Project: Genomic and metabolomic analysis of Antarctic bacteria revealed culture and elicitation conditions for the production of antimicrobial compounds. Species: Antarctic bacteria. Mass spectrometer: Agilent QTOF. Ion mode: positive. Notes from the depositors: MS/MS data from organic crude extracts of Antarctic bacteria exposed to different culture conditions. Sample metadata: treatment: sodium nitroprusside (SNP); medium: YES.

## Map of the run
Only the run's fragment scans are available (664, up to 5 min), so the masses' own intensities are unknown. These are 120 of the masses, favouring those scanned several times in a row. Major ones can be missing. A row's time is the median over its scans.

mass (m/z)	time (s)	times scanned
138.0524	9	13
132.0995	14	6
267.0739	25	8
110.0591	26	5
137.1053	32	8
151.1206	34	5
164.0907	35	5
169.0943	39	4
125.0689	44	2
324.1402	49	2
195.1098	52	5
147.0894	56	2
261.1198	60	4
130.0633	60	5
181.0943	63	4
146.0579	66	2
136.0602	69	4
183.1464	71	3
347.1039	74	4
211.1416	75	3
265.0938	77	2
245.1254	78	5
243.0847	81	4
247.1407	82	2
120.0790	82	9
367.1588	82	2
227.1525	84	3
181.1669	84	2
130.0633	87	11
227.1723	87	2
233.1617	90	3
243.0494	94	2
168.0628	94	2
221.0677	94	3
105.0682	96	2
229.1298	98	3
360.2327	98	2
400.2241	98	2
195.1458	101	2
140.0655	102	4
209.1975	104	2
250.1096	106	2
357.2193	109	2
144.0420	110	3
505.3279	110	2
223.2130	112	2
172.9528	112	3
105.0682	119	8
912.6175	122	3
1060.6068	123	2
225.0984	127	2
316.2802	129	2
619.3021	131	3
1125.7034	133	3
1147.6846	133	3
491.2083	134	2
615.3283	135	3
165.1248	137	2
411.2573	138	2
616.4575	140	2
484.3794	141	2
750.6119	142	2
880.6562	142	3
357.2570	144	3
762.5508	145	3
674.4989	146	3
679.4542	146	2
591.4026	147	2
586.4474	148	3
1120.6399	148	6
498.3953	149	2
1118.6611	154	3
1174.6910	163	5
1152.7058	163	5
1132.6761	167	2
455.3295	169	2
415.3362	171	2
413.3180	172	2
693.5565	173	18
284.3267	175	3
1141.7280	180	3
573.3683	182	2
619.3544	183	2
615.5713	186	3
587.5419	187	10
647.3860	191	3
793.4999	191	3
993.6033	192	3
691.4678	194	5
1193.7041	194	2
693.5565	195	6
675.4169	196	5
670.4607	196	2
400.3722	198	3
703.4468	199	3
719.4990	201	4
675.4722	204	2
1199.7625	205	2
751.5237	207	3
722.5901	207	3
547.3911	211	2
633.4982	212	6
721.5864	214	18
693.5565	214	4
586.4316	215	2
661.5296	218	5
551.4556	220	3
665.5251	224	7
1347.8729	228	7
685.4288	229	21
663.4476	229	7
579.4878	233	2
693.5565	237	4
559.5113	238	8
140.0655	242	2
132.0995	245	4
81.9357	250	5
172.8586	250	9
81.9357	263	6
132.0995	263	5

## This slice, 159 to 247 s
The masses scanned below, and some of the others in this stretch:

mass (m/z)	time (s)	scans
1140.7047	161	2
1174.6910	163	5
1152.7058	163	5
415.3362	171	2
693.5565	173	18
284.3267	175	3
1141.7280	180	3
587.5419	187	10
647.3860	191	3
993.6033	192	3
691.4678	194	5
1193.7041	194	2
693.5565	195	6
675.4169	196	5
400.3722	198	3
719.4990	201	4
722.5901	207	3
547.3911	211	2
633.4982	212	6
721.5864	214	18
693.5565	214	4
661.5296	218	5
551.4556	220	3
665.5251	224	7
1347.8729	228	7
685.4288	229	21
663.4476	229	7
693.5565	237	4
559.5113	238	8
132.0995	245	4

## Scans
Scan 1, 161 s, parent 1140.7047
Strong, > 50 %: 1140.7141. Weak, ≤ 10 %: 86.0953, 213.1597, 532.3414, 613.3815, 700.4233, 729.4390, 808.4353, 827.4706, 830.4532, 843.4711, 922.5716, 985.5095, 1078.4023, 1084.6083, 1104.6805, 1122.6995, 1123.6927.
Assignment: Ion formula probably C54H95N13NaO12+. Confidence 0.57.
Peaks:
m/z 1140.7141 C54H95N13NaO12+ precursor
m/z 1123.6927 C54H92N12NaO12+ (loss of NH3)
m/z 1122.6995 C54H93N13NaO11+ (loss of H2O)
m/z 86.0953 C5H12N+

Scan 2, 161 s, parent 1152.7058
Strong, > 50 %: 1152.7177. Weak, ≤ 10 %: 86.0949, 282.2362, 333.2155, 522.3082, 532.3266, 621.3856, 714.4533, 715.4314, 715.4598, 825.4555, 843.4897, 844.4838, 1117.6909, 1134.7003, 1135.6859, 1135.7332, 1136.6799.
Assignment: Mass differences fit NH3 to 1135.6859, H2O to 1134.7003. Low-mass fragments fit 86.0949 C5H12N+. No confident formula. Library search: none.

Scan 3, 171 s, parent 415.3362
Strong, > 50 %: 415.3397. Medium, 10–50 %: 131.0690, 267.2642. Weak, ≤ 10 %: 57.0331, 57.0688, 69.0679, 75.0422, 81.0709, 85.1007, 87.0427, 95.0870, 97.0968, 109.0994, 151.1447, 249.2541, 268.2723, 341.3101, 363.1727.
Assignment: Composition C24H47O5+; not identified further. A better scan would help confirm this. Confidence 0.94.
Peaks:
m/z 415.3397 C24H47O5+ precursor
m/z 131.0690 C6H11O3+
m/z 109.0994 C8H13+
m/z 87.0427 C4H7O2+
m/z 85.1007 C6H13+
m/z 81.0709 C6H9+
m/z 75.0422 C3H7O2+
m/z 57.0688 C4H9+
m/z 57.0331 C3H5O+

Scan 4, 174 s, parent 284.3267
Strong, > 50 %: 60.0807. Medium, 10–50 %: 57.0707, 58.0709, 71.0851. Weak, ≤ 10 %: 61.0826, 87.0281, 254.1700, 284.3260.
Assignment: [M]+ of C19H42N; probably cetrimonium, CCCCCCCCCCCCCCCC[N+](C)(C)C or a near isomer. Confidence 0.77.
Peaks:
m/z 71.0851 C5H11+
m/z 60.0807 C3H10N+
m/z 57.0707 C4H9+

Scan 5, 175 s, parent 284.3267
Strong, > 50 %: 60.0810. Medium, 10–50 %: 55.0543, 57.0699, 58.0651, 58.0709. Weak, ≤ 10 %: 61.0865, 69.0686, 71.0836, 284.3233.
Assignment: C19H42N+; most likely C19H42N as [M]+. No structure assigned. Confidence 0.97.
Structure candidates for C19H42N [M]+, most likely first:
17% cetrimonium, CCCCCCCCCCCCCCCC[N+](C)(C)C
83% not listed
Peaks:
m/z 60.0810 C3H10N+
m/z 58.0651 C3H8N+
m/z 57.0699 C4H9+
m/z 55.0543 C4H7+

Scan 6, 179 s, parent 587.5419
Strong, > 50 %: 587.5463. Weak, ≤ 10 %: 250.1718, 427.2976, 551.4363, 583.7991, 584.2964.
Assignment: Composition C36H72N2NaO2+; not identified further. Another ion of the same compound would help confirm this.

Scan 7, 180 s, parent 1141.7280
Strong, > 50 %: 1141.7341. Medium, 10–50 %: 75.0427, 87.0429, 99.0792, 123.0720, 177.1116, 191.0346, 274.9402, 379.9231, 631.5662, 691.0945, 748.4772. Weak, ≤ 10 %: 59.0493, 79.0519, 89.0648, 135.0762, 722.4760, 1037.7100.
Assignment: Low-mass fragments fit 87.0429 C4H7O2+, 75.0427 C3H7O2+, 59.0493 C3H7O+. No confident formula. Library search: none.

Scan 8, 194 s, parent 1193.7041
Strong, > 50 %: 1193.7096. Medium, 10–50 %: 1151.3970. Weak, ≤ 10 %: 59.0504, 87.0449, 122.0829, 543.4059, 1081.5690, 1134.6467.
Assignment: Low-mass fragments fit 87.0449 C4H7O2+, 59.0504 C3H7O+. No confident formula. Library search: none.

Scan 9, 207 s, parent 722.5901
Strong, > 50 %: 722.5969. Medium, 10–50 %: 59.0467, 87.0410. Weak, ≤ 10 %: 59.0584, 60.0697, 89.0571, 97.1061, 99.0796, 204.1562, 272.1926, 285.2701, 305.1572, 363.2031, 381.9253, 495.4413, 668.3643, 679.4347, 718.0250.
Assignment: Ion formula probably C51H77O2+. The selected precursor is its M+1 isotope peak.

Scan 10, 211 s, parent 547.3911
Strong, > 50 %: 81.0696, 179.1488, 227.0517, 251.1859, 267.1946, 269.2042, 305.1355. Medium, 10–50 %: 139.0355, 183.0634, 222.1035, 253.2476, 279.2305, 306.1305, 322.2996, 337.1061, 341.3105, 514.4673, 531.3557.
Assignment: Ion formula probably C33H55O6+. A better scan would help confirm this.

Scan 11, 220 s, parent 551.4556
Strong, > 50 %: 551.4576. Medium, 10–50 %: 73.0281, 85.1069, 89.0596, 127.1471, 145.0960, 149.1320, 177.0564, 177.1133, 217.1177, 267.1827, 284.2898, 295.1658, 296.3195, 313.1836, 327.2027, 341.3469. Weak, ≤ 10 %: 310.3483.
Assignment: Low-mass fragments fit 127.1471 C9H19+, 89.0596 C4H9O2+, 73.0281 C3H5O2+. No confident formula. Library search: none.

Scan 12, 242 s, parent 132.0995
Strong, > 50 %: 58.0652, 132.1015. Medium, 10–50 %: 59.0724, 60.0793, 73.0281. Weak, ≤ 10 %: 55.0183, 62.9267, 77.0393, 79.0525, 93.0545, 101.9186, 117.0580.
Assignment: C6H14NO2+; most likely C6H13NO2 as [M+H]+. No structure assigned. Confidence 0.90.
Structure candidates for C6H13NO2 [M+H]+, most likely first:
11% Alanine betaine, CC(C(=O)[O-])[N+](C)(C)C
89% not listed
Peaks:
m/z 132.1015 C6H14NO2+ precursor
m/z 79.0525 C6H7+ (loss of 2 H2O + NH3)
m/z 73.0281 C3H5O2+ (loss of C3H9N)
m/z 60.0793 C3H10N+ (loss of C3H4O2)
m/z 58.0652 C3H8N+ (loss of C3H6O2)
m/z 55.0183 C3H3O+

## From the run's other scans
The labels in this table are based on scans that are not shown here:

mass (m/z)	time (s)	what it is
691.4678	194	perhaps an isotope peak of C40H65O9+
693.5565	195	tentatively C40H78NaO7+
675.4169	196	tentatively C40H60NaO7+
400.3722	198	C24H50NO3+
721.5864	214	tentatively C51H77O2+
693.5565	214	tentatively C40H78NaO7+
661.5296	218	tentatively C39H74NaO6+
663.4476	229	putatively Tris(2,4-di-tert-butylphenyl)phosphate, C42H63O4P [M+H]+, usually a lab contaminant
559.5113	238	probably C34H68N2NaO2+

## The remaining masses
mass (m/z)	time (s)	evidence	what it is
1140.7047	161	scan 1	tentatively C54H95N13NaO12+
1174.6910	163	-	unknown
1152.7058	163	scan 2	unknown
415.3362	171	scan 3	probably C24H47O5+
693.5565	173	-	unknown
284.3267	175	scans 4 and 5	likely cetrimonium or an isomer, C19H42N [M]+, usually a lab contaminant
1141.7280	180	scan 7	unknown
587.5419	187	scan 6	probably C36H72N2NaO2+
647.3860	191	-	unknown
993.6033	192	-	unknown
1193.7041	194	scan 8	unknown
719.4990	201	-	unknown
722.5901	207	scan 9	perhaps an isotope peak of C51H77O2+
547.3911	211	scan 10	tentatively C33H55O6+
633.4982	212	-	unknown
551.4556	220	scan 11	unknown
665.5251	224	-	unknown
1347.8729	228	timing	probably [2M+Na]+ of the molecule that gives 663.4476 (putatively Tris(2,4-di-tert-butylphenyl)phosphate), usually a lab contaminant
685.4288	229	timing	probably [M+Na]+ of the molecule that gives 663.4476 (putatively Tris(2,4-di-tert-butylphenyl)phosphate), usually a lab contaminant
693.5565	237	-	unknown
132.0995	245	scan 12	probably C6H13NO2 [M+H]+

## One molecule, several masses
- At 229 s, 3 masses probably come from one molecule, putatively Tris(2,4-di-tert-butylphenyl)phosphate (C42H63O4P), usually a lab contaminant: 663.4476 [M+H]+, 685.4288 [M+Na]+ and 1347.8729 [2M+Na]+.